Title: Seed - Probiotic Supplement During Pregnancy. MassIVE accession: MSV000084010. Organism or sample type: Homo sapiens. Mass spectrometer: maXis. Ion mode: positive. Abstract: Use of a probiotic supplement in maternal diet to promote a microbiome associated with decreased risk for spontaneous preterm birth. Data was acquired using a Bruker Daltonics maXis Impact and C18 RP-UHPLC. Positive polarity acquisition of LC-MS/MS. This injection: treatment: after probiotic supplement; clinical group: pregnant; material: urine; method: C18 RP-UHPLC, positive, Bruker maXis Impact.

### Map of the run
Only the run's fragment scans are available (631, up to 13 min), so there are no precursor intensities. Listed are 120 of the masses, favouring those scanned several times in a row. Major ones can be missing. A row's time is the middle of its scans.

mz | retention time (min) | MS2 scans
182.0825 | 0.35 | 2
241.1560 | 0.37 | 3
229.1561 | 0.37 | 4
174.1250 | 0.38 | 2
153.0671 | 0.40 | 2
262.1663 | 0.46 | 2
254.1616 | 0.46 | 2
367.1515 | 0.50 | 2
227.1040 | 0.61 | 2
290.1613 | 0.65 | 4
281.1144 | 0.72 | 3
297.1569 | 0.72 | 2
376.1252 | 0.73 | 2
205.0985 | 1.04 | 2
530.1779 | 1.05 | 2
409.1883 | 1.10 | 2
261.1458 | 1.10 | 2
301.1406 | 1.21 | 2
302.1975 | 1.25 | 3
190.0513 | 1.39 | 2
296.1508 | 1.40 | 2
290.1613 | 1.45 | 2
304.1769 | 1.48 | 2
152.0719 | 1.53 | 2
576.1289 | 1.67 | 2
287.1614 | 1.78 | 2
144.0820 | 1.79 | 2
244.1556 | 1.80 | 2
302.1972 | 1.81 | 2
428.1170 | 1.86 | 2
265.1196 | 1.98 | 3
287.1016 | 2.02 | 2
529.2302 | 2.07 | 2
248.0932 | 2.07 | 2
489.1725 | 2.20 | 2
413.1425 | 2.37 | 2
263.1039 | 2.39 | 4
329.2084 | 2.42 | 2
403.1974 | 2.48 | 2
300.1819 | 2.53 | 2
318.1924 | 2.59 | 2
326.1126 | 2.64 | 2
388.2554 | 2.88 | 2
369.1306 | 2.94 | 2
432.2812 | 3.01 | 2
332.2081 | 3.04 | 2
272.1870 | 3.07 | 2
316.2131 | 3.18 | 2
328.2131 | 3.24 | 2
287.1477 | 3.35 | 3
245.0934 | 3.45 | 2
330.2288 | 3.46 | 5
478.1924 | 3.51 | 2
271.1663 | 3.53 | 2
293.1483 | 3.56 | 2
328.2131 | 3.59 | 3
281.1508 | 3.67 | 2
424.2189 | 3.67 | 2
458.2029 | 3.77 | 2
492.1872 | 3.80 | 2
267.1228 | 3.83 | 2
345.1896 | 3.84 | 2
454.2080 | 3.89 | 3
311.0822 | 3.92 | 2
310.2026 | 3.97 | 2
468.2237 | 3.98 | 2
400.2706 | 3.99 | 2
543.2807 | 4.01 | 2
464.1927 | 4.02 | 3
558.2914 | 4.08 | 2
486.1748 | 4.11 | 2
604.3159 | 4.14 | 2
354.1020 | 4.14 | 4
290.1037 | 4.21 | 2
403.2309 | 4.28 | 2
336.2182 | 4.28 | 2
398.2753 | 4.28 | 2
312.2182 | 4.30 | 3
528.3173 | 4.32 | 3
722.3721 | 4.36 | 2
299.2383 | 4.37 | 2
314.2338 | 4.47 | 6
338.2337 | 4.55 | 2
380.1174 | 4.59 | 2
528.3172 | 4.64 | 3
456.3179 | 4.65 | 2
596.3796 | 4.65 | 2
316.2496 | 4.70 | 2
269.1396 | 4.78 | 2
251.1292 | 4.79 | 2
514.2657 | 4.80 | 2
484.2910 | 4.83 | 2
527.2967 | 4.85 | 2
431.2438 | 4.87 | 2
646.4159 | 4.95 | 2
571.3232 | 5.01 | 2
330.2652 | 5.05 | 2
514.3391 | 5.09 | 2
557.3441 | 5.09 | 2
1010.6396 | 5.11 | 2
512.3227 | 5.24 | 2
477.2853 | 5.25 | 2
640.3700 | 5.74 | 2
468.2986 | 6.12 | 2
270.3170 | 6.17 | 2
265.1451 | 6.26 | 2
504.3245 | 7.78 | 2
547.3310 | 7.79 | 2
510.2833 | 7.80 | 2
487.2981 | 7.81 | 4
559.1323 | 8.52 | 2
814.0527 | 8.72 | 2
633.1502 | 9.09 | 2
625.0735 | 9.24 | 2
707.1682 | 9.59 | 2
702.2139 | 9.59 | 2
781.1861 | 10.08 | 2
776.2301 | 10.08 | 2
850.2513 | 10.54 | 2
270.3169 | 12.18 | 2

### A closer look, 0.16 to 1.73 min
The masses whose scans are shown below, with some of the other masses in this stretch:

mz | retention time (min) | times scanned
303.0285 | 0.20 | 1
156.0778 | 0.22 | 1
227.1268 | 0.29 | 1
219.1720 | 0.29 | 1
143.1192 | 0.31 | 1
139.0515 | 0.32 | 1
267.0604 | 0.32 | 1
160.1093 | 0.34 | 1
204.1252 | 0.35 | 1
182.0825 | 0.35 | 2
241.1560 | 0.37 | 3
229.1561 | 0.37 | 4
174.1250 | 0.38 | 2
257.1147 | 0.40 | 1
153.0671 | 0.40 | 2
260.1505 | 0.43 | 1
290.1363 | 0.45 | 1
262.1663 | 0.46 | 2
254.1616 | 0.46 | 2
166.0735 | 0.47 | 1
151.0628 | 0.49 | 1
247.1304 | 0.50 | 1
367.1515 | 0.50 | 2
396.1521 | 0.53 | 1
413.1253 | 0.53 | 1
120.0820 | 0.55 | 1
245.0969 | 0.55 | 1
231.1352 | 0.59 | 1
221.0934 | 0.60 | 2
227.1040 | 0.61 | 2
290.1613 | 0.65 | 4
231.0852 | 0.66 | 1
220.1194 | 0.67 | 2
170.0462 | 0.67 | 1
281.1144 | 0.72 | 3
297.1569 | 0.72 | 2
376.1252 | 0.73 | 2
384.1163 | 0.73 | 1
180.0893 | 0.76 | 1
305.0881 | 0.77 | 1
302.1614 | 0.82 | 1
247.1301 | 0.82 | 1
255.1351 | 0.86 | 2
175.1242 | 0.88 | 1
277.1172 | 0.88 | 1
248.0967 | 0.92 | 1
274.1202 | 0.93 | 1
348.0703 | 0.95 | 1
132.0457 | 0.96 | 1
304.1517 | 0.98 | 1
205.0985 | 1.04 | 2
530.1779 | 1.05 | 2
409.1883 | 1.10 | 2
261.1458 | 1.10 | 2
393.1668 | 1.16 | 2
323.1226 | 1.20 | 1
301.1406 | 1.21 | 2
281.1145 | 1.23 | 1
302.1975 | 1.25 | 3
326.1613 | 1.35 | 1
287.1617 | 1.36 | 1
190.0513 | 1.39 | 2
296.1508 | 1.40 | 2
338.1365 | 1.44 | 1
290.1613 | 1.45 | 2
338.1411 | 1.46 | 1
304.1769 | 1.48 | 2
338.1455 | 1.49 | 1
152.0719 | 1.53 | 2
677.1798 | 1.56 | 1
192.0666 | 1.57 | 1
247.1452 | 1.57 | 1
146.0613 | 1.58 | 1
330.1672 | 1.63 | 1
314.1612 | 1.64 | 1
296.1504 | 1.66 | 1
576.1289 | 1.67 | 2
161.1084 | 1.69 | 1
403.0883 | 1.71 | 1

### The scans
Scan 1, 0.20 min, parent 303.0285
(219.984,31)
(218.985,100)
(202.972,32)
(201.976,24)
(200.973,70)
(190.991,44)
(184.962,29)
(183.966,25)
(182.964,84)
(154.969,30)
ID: Likely inorganic or metal-containing ion.

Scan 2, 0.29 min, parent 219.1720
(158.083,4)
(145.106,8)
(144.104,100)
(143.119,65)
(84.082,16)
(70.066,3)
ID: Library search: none. Ranked ion formulas (unconfirmed): C10H23N2O3+ 0.41. Low-mass fragments fit 84.082 C5H10N+. Often a marker: 84.082 (lysine or pipecolate immonium); isomers are possible.

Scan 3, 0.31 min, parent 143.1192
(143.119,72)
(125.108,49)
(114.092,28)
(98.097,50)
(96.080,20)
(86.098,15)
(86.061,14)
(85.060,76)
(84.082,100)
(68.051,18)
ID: Composition C7H15N2O+; not identified further.
Peaks:
  m/z 143.119 C7H15N2O+ (precursor)
  m/z 125.108 C7H13N2+ loss of H2O
  m/z 114.092 C6H12NO+ loss of CH3N
  m/z 98.097 C6H12N+ loss of CH3NO
  m/z 86.098 C5H12N+ loss of C2H3NO
  m/z 84.082 C5H10N+ loss of C2H5NO
  m/z 68.051 C4H6N+ loss of C3H9NO

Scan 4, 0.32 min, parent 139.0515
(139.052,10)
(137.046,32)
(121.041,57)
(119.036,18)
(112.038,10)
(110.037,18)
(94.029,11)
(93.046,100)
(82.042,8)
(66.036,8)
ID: Likely Urocanic acid, O=C(O)C=Cc1cnc[nH]1 (C6H6N2O2, [M+H]+). Class: Azoles.
Peaks:
  m/z 121.041 C6H5N2O+ loss of H2O
  m/z 94.029 C5H4NO+ loss of CH3NO
  m/z 93.046 C5H5N2+ loss of CH2O2
  m/z 66.036 C4H4N+ loss of C2H3NO2
Candidates for C6H6N2O2 [M+H]+, with the chance of each:
  Urocanic acid, O=C(O)C=Cc1cnc[nH]1 (0.82)
  2-(1H-pyrimidin-6-ylidene)acetic acid, O=C(O)C=C1C=CN=CN1 (0.06)
  something else (0.12)

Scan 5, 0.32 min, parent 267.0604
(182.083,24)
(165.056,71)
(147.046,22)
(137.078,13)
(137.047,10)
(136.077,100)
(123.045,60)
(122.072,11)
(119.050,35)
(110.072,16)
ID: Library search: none. Formula: undetermined.

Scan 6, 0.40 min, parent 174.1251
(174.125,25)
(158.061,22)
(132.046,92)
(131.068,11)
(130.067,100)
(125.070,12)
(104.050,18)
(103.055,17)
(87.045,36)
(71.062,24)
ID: Composition C7H16N3O2+; not identified further. A better scan would help confirm this. Much of the strong signal is not assigned to this ion.

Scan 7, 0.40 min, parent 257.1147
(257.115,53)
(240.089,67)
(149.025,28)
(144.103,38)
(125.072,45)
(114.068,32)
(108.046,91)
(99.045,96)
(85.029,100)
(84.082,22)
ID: Ion C11H17N2O5+, likely [M+H]+ of C11H16N2O5; structure open.
Peaks:
  m/z 257.115 C11H17N2O5+ (precursor)
  m/z 240.089 C11H14NO5+ loss of NH3
  m/z 149.025 C8H5O3+
  m/z 144.103 C7H14NO2+
  m/z 125.072 C6H9N2O+
  m/z 108.046 C6H6NO+
  m/z 99.045 C5H7O2+
  m/z 85.029 C4H5O2+
  m/z 84.082 C5H10N+
Candidates for C11H16N2O5 [M+H]+, with the chance of each:
  1-(beta-Ribofuranosyl)-1,4-dihydronicotinamide, NC(=O)C1=CN(C2OC(CO)C(O)C2O)C=CC1 (0.49)
  something else (0.51)

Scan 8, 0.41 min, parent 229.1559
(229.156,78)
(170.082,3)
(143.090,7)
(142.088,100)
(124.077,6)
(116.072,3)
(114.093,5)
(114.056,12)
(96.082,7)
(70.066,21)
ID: [M]+ of C11H21N2O3; best candidate, uncertain: Tmap, CC(C(=O)N1CCCC1C(=O)[O-])[N+](C)(C)C.
Peaks:
  m/z 229.156 C11H21N2O3+ (precursor)
  m/z 142.088 C7H12NO2+ loss of C4H9NO
  m/z 124.077 C7H10NO+
  m/z 114.093 C6H12NO+
  m/z 114.056 C5H8NO2+
  m/z 96.082 C6H10N+
  m/z 70.066 C4H8N+
Candidates, with the chance of each:
  Tmap, CC(C(=O)N1CCCC1C(=O)[O-])[N+](C)(C)C as [M]+ (0.69)
  C[N+](C)(C)CCC(=O)N1CCCC1C(=O)O as [M]+ (in silico) (0.03)
  something else (0.28)

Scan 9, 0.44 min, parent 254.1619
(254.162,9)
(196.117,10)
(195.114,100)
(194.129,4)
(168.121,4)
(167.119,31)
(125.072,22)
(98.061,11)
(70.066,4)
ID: Tentatively Verpacamide A, NC(N)=NCCCC1NC(=O)C2CCCN2C1=O or a related isomer (C11H19N5O2, [M+H]+). Class: Carboxylic acids and derivatives.
Peaks:
  m/z 254.162 C11H20N5O2+ (precursor)
  m/z 195.114 C10H15N2O2+ loss of CH5N3
  m/z 194.129 C10H16N3O+ loss of CH4N2O
  m/z 167.119 C9H15N2O+ loss of C2H5N3O
  m/z 125.072 C6H9N2O+
  m/z 98.061 C5H8NO+

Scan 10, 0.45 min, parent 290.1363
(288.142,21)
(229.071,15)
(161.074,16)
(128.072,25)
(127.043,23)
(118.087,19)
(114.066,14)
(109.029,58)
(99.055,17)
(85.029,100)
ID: Ion C11H20N3O6+, likely [M+H]+ of C11H19N3O6; structure open. A better scan would help confirm this.
Peaks:
  m/z 229.071 C10H13O6+ loss of CH7N3
  m/z 128.072 C6H10NO2+
  m/z 118.087 C5H12NO2+
  m/z 114.066 C4H8N3O+
  m/z 109.029 C6H5O2+
  m/z 99.055 C4H7N2O+
  m/z 85.029 C4H5O2+

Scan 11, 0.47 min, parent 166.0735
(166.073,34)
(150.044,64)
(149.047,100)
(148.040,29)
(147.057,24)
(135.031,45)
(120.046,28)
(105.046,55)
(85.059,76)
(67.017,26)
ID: Ion C6H8N5O+, likely [M+H]+ of C6H7N5O; structure open.

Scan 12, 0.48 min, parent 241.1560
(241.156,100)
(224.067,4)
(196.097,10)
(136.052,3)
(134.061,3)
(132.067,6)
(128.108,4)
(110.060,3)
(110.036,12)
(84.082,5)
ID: Ion formula probably C12H21N2O3+.
Peaks:
  m/z 241.156 C12H21N2O3+ (precursor)
  m/z 196.097 C10H14NO3+ loss of C2H7N
  m/z 132.067 C5H10NO3+
  m/z 128.108 C7H14NO+
  m/z 110.060 C6H8NO+
  m/z 84.082 C5H10N+

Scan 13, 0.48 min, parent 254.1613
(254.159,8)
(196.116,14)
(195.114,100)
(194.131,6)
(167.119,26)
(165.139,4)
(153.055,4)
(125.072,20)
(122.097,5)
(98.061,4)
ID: Tentatively Verpacamide A, NC(N)=NCCCC1NC(=O)C2CCCN2C1=O or a related isomer (C11H19N5O2, [M+H]+). Class: Carboxylic acids and derivatives.
Peaks:
  m/z 195.114 C10H15N2O2+ loss of CH5N3
  m/z 194.131 C10H16N3O+ loss of CH4N2O
  m/z 167.119 C9H15N2O+ loss of C2H5N3O
  m/z 165.139 C10H17N2+ loss of CH3N3O2
  m/z 125.072 C6H9N2O+
  m/z 122.097 C8H12N+
  m/z 98.061 C5H8NO+

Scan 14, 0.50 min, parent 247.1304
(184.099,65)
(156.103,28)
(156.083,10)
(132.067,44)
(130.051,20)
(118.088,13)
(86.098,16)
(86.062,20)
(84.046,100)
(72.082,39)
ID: [M+H]+ of C10H18N2O5; best candidate, uncertain: gamma-glutamylvaline, CC(C)C(NC(=O)CCC(N)C(=O)O)C(=O)O. Class: Carboxylic acids and derivatives.
Peaks:
  m/z 184.099 C9H14NO3+ loss of CH5NO2
  m/z 156.103 C8H14NO2+ loss of C2H5NO3
  m/z 132.067 C5H10NO3+
  m/z 130.051 C5H8NO3+
  m/z 118.088 C5H12NO2+
  m/z 86.098 C5H12N+
  m/z 86.062 C4H8NO+
  m/z 84.046 C4H6NO+
  m/z 72.082 C4H10N+
Candidates for C10H18N2O5 [M+H]+, with the chance of each:
  gamma-glutamylvaline, CC(C)C(NC(=O)CCC(N)C(=O)O)C(=O)O (0.52)
  2-amino-5-[[(1S)-1-carboxybutyl]amino]-5-oxopentanoic acid, CCCC(NC(=O)CCC(N)C(=O)O)C(=O)O (0.04)
  H-glu-val-oh, CC(C)C(NC(=O)C(N)CCC(=O)O)C(=O)O (0.03)
  something else (0.41)

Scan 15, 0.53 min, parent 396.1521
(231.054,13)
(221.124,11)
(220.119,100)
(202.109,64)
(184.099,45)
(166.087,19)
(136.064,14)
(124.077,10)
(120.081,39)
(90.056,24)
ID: Ion C15H26NO11+, likely [M+H]+ of C15H25NO11; structure open.
Peaks:
  m/z 220.119 C9H18NO5+
  m/z 202.109 C9H16NO4+
  m/z 184.099 C9H14NO3+
  m/z 166.087 C9H12NO2+
  m/z 124.077 C7H10NO+
  m/z 120.081 C8H10N+
  m/z 90.056 C3H8NO2+
Candidates for C15H25NO11 [M+H]+, with the chance of each:
  CC(C)(CO)C(O)C(=O)NCCC(=O)OC1OC(C(=O)O)C(O)C(O)C1O (in silico) (0.17)
  something else (0.83)

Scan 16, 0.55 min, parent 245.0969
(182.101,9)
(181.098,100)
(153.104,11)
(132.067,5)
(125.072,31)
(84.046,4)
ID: Tentatively Cyclo(L-Pro-OMet), C[S+]([O-])CCC1NC(=O)C2CCCN2C1=O or a related isomer (C10H16N2O3S, [M+H]+). Class: Carboxylic acids and derivatives.
Peaks:
  m/z 181.098 C9H13N2O2+ loss of CH4OS
  m/z 153.104 C8H13N2O+ loss of C2H4O2S
  m/z 132.067 C5H10NO3+
  m/z 125.072 C6H9N2O+

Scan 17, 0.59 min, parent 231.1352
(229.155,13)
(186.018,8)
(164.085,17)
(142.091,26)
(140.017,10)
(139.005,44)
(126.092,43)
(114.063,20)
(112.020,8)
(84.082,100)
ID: Likely N,N'-Diacetyl-lysine, CC(=O)NCCCCC(NC(C)=O)C(=O)O (C10H18N2O4, [M+H]+). Class: Carboxylic acids and derivatives. A better scan would help confirm this.
Peaks:
  m/z 126.092 C7H12NO+
  m/z 84.082 C5H10N+
Candidates for C10H18N2O4 [M+H]+, with the chance of each:
  N,N'-Diacetyl-lysine, CC(=O)NCCCCC(NC(C)=O)C(=O)O (0.70)
  something else (0.30)

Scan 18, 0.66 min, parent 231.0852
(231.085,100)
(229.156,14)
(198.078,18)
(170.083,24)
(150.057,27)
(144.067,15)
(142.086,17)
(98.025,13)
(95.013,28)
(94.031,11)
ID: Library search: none. Formula: undetermined. Low-mass fragments fit 98.025 C4H4NO2+, 94.031 C5H4NO+.

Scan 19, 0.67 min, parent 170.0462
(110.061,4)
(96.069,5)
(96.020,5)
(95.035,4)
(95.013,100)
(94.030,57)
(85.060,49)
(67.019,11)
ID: Ion C7H8NO4+, likely [M+H]+ of C7H7NO4; structure open.
Peaks:
  m/z 95.013 C5H3O2+ loss of C2H5NO2
  m/z 94.030 C5H4NO+ loss of C2H4O3
  m/z 67.019 C4H3O+
Candidates for C7H7NO4 [M+H]+, with the chance of each:
  COC(=O)NC(=O)c1ccco1 (in silico) (0.14)
  N-(2-furoyl)glycine, O=C(O)CNC(=O)c1ccco1 (0.14)
  something else (0.72)

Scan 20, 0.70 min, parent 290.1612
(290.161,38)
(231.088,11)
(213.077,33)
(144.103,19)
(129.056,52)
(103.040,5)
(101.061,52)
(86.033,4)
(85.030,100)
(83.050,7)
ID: Tentatively the lipid CAR 6:1;O2 (C13H23NO6, [M+H]+).
Peaks:
  m/z 290.161 C13H24NO6+ (precursor)
  m/z 231.088 C10H15O6+ loss of C3H9N
  m/z 213.077 C10H13O5+
  m/z 144.103 C7H14NO2+
  m/z 129.056 C6H9O3+
  m/z 103.040 C4H7O3+
  m/z 101.061 C5H9O2+
  m/z 85.030 C4H5O2+
  m/z 83.050 C5H7O+

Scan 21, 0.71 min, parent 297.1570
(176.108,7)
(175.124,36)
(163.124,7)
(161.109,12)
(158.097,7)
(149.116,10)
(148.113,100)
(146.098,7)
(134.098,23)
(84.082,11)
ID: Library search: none. Ranked ion formulas (unconfirmed): C13H21N4O4+ 0.15. Low-mass fragments fit 148.113 C10H14N+, 146.098 C10H12N+, 134.098 C9H12N+, 84.082 C5H10N+.

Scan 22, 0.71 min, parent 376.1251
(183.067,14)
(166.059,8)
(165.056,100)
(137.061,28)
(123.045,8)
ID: Ion C15H22NO10+, likely [M+NH4]+ of C15H18O10; structure open. Class: Organooxygen compounds.
Peaks:
  m/z 183.067 C9H11O4+
  m/z 165.056 C9H9O3+
  m/z 137.061 C8H9O2+
  m/z 123.045 C7H7O2+
Candidates for C15H18O10 [M+NH4]+, with the chance of each:
  O=C(O)CCc1cc(O)cc(OC2OC(C(=O)O)C(O)C(O)C2O)c1 (0.08)
  O=C(CCc1cc(O)cc(O)c1)OC1OC(C(=O)O)C(O)C(O)C1O (in silico) (0.03)
  something else (0.89)

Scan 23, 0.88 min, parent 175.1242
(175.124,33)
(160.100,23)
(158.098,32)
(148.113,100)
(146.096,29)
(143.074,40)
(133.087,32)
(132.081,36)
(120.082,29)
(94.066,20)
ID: Composition C11H15N2+; not identified further.
Peaks:
  m/z 175.124 C11H15N2+ (precursor)
  m/z 158.098 C11H12N+ loss of NH3
  m/z 148.113 C10H14N+ loss of HCN
  m/z 146.096 C10H12N+ loss of CH3N
  m/z 132.081 C9H10N+ loss of C2H5N
  m/z 120.082 C8H10N+ loss of C3H5N
  m/z 94.066 C6H8N+ loss of C5H7N

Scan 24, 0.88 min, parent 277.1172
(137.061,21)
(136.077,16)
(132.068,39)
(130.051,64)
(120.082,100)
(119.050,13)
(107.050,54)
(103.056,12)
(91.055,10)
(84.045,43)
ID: Ion C14H17N2O4+, likely [M+H]+ of C14H16N2O4; structure open. A better scan would help confirm this.
Peaks:
  m/z 137.061 C8H9O2+
  m/z 136.077 C8H10NO+
  m/z 132.068 C5H10NO3+
  m/z 130.051 C5H8NO3+
  m/z 120.082 C8H10N+
  m/z 119.050 C8H7O+
  m/z 107.050 C7H7O+
  m/z 103.056 C8H7+
  m/z 91.055 C7H7+
  m/z 84.045 C4H6NO+
Candidates for C14H16N2O4 [M+H]+, with the chance of each:
  N#CCCC(NC(Cc1ccccc1)C(=O)O)C(=O)O (in silico) (0.12)
  something else (0.88)

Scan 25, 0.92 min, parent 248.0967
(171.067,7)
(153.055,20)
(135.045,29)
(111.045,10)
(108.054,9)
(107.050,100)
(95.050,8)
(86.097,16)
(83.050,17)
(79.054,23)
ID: Ion formula probably C10H18NO4S+.
Peaks:
  m/z 171.067 C8H11O4+ loss of C2H7NS
  m/z 153.055 C8H9O3+
  m/z 135.045 C8H7O2+
  m/z 111.045 C6H7O2+
  m/z 107.050 C7H7O+
  m/z 95.050 C6H7O+
  m/z 83.050 C5H7O+
  m/z 79.054 C6H7+

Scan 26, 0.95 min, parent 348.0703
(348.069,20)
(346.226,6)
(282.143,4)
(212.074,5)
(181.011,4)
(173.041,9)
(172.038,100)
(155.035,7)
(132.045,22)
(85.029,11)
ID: Ion C14H15NNaO8+, likely [M+Na]+ of C14H15NO8; structure open. Another ion of the same compound would help confirm this.
Peaks:
  m/z 348.069 C14H15NNaO8+ (precursor)
  m/z 212.074 C13H10NO2+
  m/z 181.011 C6H6NaO5+
  m/z 172.038 C8H7NNaO2+
  m/z 155.035 C7H7O4+
  m/z 132.045 C8H6NO+
  m/z 85.029 C4H5O2+

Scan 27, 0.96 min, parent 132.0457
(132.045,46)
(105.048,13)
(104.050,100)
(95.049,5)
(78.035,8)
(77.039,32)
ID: Composition C8H6NO+; not identified further.
Peaks:
  m/z 132.045 C8H6NO+ (precursor)
  m/z 104.050 C7H6N+ loss of CO
  m/z 78.035 C5H4N+ loss of C3H2O
  m/z 77.039 C6H5+ loss of C2HNO
Candidates for C8H5NO [M+H]+, with the chance of each:
  4-cyanobenzaldehyde, N#Cc1ccc(C=O)cc1 (0.09)
  indol-5-one, O=C1C=CC2=NC=CC2=C1 (0.04)
  3-methylidene-6-oxocyclohexa-1,4-diene-1-carbonitrile, C=C1C=CC(=O)C(C#N)=C1 (0.03)
  something else (0.84)

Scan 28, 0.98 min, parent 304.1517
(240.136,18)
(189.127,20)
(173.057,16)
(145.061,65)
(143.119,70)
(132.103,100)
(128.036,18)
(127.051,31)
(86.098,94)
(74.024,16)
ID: Ion C12H22N3O6+, likely [M+H]+ of C12H21N3O6; structure open. Class: Polypeptides.
Peaks:
  m/z 240.136 C11H18N3O3+ loss of CH2O2 + H2O
  m/z 173.057 C6H9N2O4+
  m/z 145.061 C5H9N2O3+
  m/z 143.119 C7H15N2O+
  m/z 132.103 C6H14NO2+
  m/z 128.036 C5H6NO3+
  m/z 127.051 C5H7N2O2+
  m/z 86.098 C5H12N+
  m/z 74.024 C2H4NO2+
Candidates for C12H21N3O6 [M+H]+, with the chance of each:
  Asp-Gly-Leu, CC(C)CC(NC(=O)CNC(=O)C(N)CC(=O)O)C(=O)O (0.16)
  Asp-Gly-Ile, CCC(C)C(NC(=O)CNC(=O)C(N)CC(=O)O)C(=O)O (0.09)
  something else (0.75)

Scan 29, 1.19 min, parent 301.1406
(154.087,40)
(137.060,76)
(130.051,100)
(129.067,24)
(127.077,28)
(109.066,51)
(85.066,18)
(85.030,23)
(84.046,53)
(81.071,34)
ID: Ion C13H21N2O6+, likely [M+H]+ of C13H20N2O6; structure open. Class: Carboxylic acids and derivatives.
Peaks:
  m/z 154.087 C8H12NO2+
  m/z 137.060 C8H9O2+
  m/z 130.051 C5H8NO3+
  m/z 129.067 C5H9N2O2+
  m/z 127.077 C7H11O2+
  m/z 109.066 C7H9O+
  m/z 85.066 C5H9O+
  m/z 85.030 C4H5O2+
  m/z 84.046 C4H6NO+
  m/z 81.071 C6H9+

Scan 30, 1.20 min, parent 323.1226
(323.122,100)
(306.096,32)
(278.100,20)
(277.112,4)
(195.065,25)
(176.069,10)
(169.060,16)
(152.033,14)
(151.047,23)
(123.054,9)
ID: Appears at about the same time as scan 29, and together they fit one molecule, C13H20N2O6, as [M+H]+ there and [M+Na]+ here. So this ion is probably C13H20N2NaO6+.
Peaks:
  m/z 323.122 C13H20N2NaO6+ (precursor)
  m/z 306.096 C13H17NNaO6+ loss of NH3
  m/z 278.100 C12H17NNaO5+ loss of CH3NO
  m/z 195.065 C8H12NaO4+
  m/z 176.069 C8H11NNaO2+
  m/z 169.060 C5H10N2NaO3+
  m/z 152.033 C5H7NNaO3+
  m/z 123.054 C4H8N2NaO+

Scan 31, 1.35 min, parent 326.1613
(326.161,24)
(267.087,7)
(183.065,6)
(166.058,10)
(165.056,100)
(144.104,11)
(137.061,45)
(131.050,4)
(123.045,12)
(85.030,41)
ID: Ion C16H24NO6+, likely [M+H]+ of C16H23NO6; structure open.
Peaks:
  m/z 326.161 C16H24NO6+ (precursor)
  m/z 267.087 C13H15O6+ loss of C3H9N
  m/z 165.056 C9H9O3+
  m/z 144.104 C7H14NO2+
  m/z 137.061 C8H9O2+
  m/z 131.050 C9H7O+
  m/z 123.045 C7H7O2+
  m/z 85.030 C4H5O2+
Candidates for C16H23NO6 [M+H]+, with the chance of each:
  C[N+](C)(C)CC(CC(=O)[O-])OC(=O)CCc1cc(O)cc(O)c1 (in silico) (0.13)
  something else (0.87)

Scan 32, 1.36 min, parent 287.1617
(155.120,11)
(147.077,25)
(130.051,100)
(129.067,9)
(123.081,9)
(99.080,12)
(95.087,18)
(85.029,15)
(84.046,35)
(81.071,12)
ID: Ion C13H23N2O5+, likely [M+H]+ of C13H22N2O5; structure open. Class: Carboxylic acids and derivatives.
Peaks:
  m/z 155.120 C8H15N2O+
  m/z 147.077 C5H11N2O3+
  m/z 130.051 C5H8NO3+
  m/z 129.067 C5H9N2O2+
  m/z 123.081 C8H11O+
  m/z 99.080 C6H11O+
  m/z 95.087 C7H11+
  m/z 85.029 C4H5O2+
  m/z 84.046 C4H6NO+
  m/z 81.071 C6H9+

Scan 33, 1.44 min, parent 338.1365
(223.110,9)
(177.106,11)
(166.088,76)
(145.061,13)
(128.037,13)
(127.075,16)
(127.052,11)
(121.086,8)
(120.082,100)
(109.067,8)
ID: Tentatively Asp-Gly-Phe, NC(CC(=O)O)C(=O)NCC(=O)NC(Cc1ccccc1)C(=O)O or a related isomer (C15H19N3O6, [M+H]+).
Peaks:
  m/z 223.110 C11H15N2O3+
  m/z 166.088 C9H12NO2+
  m/z 145.061 C5H9N2O3+
  m/z 128.037 C5H6NO3+
  m/z 127.075 C7H11O2+
  m/z 127.052 C5H7N2O2+
  m/z 120.082 C8H10N+
  m/z 109.067 C7H9O+
Candidates for C15H19N3O6 [M+H]+, with the chance of each:
  Asp-Gly-Phe, NC(CC(=O)O)C(=O)NCC(=O)NC(Cc1ccccc1)C(=O)O (0.22)
  something else (0.78)

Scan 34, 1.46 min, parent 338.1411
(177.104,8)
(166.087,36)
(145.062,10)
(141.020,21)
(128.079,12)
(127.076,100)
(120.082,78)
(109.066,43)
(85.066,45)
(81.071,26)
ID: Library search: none. Formula: undetermined. Low-mass fragments fit 120.082 C8H10N+, 81.071 C6H9+. Often a marker: 120.082 (phenylalanine immonium); isomers are possible.

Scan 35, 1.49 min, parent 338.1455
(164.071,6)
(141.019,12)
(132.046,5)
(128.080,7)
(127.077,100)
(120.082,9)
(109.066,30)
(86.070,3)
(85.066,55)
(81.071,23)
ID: Ion C13H24NO9+, likely [M+NH4]+ of C13H20O9; structure open. A better scan would help confirm this.
Peaks:
  m/z 164.071 C9H10NO2+
  m/z 141.019 C6H5O4+
  m/z 127.077 C7H11O2+
  m/z 109.066 C7H9O+
  m/z 85.066 C5H9O+
  m/z 81.071 C6H9+

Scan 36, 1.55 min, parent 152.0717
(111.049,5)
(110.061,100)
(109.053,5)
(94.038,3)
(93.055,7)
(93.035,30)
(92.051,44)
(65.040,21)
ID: Ion C8H10NO2+, likely [M+H]+ of C8H9NO2; structure open.
Peaks:
  m/z 110.061 C6H8NO+ loss of C2H2O
  m/z 93.035 C6H5O+ loss of C2H5NO
  m/z 92.051 C6H6N+ loss of C2H4O2
  m/z 65.040 C5H5+ loss of C3H5NO2
Candidates for C8H9NO2 [M+H]+, with the chance of each:
  Acetaminophen, CC(=O)Nc1ccc(O)cc1 (0.42)
  2-Acetamidophenol, CC(=O)Nc1ccccc1O (0.18)
  something else (0.40)

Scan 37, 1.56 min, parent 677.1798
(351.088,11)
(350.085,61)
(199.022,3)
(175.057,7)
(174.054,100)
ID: Composition C28H34N2NaO16+; not identified further. Class: Organooxygen compounds.
Peaks:
  m/z 174.054 C8H9NNaO2+

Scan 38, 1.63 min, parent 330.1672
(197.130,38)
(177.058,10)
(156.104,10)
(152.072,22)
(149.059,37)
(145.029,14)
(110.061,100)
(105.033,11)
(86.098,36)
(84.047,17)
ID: Ion C14H24N3O6+, likely [M+H]+ of C14H23N3O6; structure open. A better scan would help confirm this.
Peaks:
  m/z 197.130 C10H17N2O2+
  m/z 156.104 C8H14NO2+
  m/z 152.072 C8H10NO2+
  m/z 145.029 C9H5O2+
  m/z 110.061 C6H8NO+
  m/z 86.098 C5H12N+

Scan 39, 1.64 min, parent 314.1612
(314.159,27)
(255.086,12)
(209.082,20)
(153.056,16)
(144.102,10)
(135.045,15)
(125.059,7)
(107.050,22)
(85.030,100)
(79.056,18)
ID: Ion C15H24NO6+, likely [M+H]+ of C15H23NO6; structure open. Class: Fatty Acyls.
Peaks:
  m/z 314.159 C15H24NO6+ (precursor)
  m/z 255.086 C12H15O6+ loss of C3H9N
  m/z 209.082 C11H13O4+
  m/z 153.056 C8H9O3+
  m/z 144.102 C7H14NO2+
  m/z 135.045 C8H7O2+
  m/z 125.059 C7H9O2+
  m/z 107.050 C7H7O+
  m/z 85.030 C4H5O2+
  m/z 79.056 C6H7+

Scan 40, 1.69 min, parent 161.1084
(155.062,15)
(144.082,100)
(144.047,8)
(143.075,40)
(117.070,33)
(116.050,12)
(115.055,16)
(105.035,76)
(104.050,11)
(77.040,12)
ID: Likely Tryptamine, NCCc1c[nH]c2ccccc12 (C10H12N2, [M+H]+). Class: Indoles and derivatives.
Peaks:
  m/z 144.082 C10H10N+ loss of NH3
  m/z 117.070 C9H9+ loss of CH4N2
  m/z 116.050 C8H6N+ loss of C2H7N
  m/z 115.055 C9H7+ loss of CH6N2
  m/z 104.050 C7H6N+ loss of C3H7N
  m/z 77.040 C6H5+ phenyl
Candidates for C10H12N2 [M+H]+, with the chance of each:
  Tryptamine, NCCc1c[nH]c2ccccc12 (0.79)
  something else (0.21)

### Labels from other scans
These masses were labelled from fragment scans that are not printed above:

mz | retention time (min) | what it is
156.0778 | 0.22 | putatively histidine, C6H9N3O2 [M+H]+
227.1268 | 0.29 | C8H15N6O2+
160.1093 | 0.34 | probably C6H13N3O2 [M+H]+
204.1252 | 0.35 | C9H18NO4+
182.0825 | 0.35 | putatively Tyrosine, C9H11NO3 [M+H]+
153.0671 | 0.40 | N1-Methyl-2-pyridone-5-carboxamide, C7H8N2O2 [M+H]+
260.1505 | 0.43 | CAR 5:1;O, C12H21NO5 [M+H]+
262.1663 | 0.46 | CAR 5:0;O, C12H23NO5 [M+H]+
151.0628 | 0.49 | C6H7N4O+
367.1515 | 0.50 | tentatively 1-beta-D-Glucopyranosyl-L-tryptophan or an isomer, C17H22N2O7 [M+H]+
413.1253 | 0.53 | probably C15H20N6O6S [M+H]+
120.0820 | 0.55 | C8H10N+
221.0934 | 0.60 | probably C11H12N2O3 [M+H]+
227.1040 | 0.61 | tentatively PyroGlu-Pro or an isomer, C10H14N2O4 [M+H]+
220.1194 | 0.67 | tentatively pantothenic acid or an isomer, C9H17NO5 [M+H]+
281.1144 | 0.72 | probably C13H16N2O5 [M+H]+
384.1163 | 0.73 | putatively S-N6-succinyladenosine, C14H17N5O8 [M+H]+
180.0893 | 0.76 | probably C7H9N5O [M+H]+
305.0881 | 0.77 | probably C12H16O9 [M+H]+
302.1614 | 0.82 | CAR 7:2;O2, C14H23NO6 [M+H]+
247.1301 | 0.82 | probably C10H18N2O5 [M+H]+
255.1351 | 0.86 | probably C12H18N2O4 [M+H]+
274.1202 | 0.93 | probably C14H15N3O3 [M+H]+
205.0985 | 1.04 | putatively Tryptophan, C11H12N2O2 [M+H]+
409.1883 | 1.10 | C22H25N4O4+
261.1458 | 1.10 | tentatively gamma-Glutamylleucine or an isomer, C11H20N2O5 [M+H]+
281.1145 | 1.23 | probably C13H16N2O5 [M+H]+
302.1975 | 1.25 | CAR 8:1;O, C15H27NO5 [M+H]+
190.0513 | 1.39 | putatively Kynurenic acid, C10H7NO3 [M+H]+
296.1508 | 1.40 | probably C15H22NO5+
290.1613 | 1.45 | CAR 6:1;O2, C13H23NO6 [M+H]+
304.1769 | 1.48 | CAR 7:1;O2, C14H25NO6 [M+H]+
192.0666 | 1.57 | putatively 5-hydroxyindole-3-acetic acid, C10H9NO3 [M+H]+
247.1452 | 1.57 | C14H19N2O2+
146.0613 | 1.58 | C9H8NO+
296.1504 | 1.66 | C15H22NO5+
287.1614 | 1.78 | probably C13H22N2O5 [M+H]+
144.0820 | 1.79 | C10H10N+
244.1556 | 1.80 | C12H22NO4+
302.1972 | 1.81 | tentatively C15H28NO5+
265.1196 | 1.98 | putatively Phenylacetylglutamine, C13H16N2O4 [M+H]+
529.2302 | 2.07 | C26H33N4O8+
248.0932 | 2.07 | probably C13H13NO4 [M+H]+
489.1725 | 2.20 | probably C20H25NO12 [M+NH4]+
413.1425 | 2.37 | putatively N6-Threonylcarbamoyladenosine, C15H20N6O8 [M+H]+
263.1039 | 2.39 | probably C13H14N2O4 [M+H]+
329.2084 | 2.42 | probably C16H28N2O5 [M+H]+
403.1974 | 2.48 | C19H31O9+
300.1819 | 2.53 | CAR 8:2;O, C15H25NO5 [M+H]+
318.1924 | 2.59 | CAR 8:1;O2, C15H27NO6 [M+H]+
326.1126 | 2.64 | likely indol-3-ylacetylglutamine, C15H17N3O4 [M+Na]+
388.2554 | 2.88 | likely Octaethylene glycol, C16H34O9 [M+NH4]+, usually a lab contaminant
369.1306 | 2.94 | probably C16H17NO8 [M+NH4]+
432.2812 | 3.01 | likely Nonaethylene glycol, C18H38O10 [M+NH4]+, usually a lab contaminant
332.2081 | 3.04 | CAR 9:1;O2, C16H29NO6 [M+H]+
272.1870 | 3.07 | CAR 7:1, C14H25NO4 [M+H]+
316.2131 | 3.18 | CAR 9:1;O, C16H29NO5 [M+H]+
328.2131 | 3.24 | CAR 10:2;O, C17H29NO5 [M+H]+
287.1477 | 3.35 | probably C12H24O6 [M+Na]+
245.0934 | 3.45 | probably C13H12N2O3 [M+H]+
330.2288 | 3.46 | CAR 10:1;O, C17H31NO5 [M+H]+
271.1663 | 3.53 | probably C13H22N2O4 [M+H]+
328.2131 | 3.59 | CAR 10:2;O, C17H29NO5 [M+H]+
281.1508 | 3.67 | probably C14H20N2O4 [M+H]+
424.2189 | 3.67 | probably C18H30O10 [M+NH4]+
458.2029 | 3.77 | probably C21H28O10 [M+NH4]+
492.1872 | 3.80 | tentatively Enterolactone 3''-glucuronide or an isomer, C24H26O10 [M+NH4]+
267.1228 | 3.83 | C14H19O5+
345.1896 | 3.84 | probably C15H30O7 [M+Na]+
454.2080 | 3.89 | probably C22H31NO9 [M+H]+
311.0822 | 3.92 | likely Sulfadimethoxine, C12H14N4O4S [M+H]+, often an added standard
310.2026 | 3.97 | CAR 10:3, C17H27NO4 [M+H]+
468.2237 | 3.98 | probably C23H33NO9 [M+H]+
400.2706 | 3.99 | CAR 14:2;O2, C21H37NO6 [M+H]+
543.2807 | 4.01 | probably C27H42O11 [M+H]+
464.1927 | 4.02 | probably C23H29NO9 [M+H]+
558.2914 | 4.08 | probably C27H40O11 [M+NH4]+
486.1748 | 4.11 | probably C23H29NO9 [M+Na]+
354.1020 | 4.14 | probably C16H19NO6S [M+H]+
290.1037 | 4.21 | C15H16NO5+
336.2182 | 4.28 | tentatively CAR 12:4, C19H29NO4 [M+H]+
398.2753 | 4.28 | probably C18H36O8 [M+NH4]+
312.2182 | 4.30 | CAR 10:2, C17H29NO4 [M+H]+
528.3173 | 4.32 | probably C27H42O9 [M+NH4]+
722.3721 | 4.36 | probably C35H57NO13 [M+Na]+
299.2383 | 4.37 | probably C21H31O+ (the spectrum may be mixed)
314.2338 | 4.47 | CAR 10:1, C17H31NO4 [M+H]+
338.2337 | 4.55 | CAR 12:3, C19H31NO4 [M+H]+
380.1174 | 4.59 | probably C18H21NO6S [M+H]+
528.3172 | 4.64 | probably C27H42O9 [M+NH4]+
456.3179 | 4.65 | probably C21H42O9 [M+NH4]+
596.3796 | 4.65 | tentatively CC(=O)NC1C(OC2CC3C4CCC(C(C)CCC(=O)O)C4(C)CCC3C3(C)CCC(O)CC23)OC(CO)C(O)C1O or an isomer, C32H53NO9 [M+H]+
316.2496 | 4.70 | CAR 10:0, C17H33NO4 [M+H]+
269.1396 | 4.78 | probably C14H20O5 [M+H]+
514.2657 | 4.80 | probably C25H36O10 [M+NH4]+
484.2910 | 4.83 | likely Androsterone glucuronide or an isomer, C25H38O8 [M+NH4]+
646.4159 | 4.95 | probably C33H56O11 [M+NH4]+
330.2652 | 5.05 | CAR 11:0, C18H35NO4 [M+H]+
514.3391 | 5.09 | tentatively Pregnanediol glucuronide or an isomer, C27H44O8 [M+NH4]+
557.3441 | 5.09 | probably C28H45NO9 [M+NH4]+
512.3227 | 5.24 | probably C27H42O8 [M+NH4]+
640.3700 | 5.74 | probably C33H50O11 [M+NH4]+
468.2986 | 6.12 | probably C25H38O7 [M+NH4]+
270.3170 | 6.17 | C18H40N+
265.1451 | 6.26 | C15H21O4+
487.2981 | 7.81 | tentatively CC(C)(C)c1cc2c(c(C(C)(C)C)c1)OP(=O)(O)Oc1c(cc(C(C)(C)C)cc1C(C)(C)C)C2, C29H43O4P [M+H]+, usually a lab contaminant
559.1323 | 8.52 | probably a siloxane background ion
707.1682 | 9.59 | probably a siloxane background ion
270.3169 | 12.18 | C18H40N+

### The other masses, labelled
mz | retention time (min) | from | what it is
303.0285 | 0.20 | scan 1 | probably an inorganic or metal-containing ion
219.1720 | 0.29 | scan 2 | not assigned
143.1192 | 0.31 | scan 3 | C7H15N2O+
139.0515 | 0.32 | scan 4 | likely Urocanic acid, C6H6N2O2 [M+H]+
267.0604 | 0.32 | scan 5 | not assigned
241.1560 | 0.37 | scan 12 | tentatively C12H21N2O3+
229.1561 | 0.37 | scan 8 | tentatively Tmap, C11H21N2O3 [M]+
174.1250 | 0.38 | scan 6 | probably C7H16N3O2+ (the spectrum may be mixed)
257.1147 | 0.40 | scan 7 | probably C11H16N2O5 [M+H]+
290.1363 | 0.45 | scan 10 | probably C11H19N3O6 [M+H]+
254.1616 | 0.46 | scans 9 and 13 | tentatively Verpacamide A or an isomer, C11H19N5O2 [M+H]+
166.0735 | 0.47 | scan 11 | probably C6H7N5O [M+H]+
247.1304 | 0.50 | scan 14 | tentatively gamma-glutamylvaline, C10H18N2O5 [M+H]+
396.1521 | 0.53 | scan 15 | probably C15H25NO11 [M+H]+
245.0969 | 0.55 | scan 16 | tentatively Cyclo(L-Pro-OMet) or an isomer, C10H16N2O3S [M+H]+
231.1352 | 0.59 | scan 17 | likely N,N'-Diacetyl-lysine, C10H18N2O4 [M+H]+
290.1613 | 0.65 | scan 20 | tentatively CAR 6:1;O2, C13H23NO6 [M+H]+
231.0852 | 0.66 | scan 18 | not assigned
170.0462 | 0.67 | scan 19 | probably C7H7NO4 [M+H]+
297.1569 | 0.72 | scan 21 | not assigned
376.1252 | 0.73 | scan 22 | probably C15H18O10 [M+NH4]+
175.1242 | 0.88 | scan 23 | C11H15N2+
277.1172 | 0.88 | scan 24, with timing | probably C14H16N2O4 [M+H]+, though it may just be [M+Na]+ of the molecule that gives 255.1351 (C12H18N2O4)
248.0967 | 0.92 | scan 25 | tentatively C10H18NO4S+
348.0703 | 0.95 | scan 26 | probably C14H15NO8 [M+Na]+
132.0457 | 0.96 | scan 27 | C8H6NO+
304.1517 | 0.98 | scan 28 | probably C12H21N3O6 [M+H]+
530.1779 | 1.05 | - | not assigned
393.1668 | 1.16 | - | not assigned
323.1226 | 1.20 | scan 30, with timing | probably [M+Na]+ of the molecule that gives 301.1406 (C13H20N2O6)
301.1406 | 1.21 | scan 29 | probably C13H20N2O6 [M+H]+
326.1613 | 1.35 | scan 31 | probably C16H23NO6 [M+H]+
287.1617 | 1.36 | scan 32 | probably C13H22N2O5 [M+H]+
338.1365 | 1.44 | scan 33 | tentatively Asp-Gly-Phe or an isomer, C15H19N3O6 [M+H]+
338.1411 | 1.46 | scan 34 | not assigned
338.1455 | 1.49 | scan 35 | probably C13H20O9 [M+NH4]+
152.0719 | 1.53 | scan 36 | probably C8H9NO2 [M+H]+
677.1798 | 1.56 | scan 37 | C28H34N2NaO16+
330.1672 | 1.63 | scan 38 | probably C14H23N3O6 [M+H]+
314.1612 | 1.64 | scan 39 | probably C15H23NO6 [M+H]+
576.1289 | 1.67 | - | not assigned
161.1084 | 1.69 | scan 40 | likely Tryptamine, C10H12N2 [M+H]+
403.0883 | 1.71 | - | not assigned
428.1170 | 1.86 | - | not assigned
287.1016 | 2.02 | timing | probably [M+Na]+ of the molecule that gives 265.1196 (putatively Phenylacetylglutamine)
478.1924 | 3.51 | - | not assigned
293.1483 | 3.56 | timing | probably [M+Na]+ of the molecule that gives 271.1663 (C13H22N2O4)
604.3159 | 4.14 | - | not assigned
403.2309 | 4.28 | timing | probably [M+Na]+ of the molecule that gives 398.2753 (C18H36O8)
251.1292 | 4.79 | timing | probably [M+H-H2O]+ of the molecule that gives 269.1396 (C14H20O5)
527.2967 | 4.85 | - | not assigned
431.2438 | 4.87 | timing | probably [M+H-2H2O]+ of the molecule that gives 484.2910 (likely Androsterone glucuronide or an isomer)
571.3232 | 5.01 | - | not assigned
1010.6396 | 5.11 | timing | probably [2M+NH4]+ of the molecule that gives 514.3391 (tentatively Pregnanediol glucuronide or an isomer)
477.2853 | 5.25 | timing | probably [M+H-H2O]+ of the molecule that gives 512.3227 (C27H42O8)
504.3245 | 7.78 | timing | probably [M+NH4]+ of the molecule that gives 487.2981 (C29H43O4P), usually a lab contaminant
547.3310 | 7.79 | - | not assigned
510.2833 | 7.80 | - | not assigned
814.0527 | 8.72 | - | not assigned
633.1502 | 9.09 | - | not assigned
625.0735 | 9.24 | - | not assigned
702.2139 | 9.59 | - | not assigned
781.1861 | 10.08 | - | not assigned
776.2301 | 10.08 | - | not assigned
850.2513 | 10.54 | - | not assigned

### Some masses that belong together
- At 1.21 min, 2 masses probably come from one molecule, C13H20N2O6: 301.1406 [M+H]+ and 323.1226 [M+Na]+.
- At 1.98 min, 2 masses probably come from one molecule, putatively Phenylacetylglutamine (C13H16N2O4): 265.1196 [M+H]+ and 287.1016 [M+Na]+.
- At 3.53 min, 2 masses probably come from one molecule, C13H22N2O4: 271.1663 [M+H]+ and 293.1483 [M+Na]+.
- At 4.28 min, 2 masses probably come from one molecule, C18H36O8: 398.2753 [M+NH4]+ and 403.2309 [M+Na]+.
- At 4.78 min, 2 masses probably come from one molecule, C14H20O5: 269.1396 [M+H]+ and 251.1292 [M+H-H2O]+.
- At 4.83 min, 2 masses probably come from one molecule, likely Androsterone glucuronide or an isomer (C25H38O8): 484.2910 [M+NH4]+ and 431.2438 [M+H-2H2O]+.
- At 5.09 min, 2 masses probably come from one molecule, tentatively Pregnanediol glucuronide or an isomer (C27H44O8): 514.3391 [M+NH4]+ and 1010.6396 [2M+NH4]+.
- At 5.24 min, 2 masses probably come from one molecule, C27H42O8: 512.3227 [M+NH4]+ and 477.2853 [M+H-H2O]+.
- At 7.81 min, 2 masses probably come from one molecule, tentatively CC(C)(C)c1cc2c(c(C(C)(C)C)c1)OP(=O)(O)Oc1c(cc(C(C)(C)C)cc1C(C)(C)C)C2 (C29H43O4P), usually a lab contaminant: 487.2981 [M+H]+ and 504.3245 [M+NH4]+.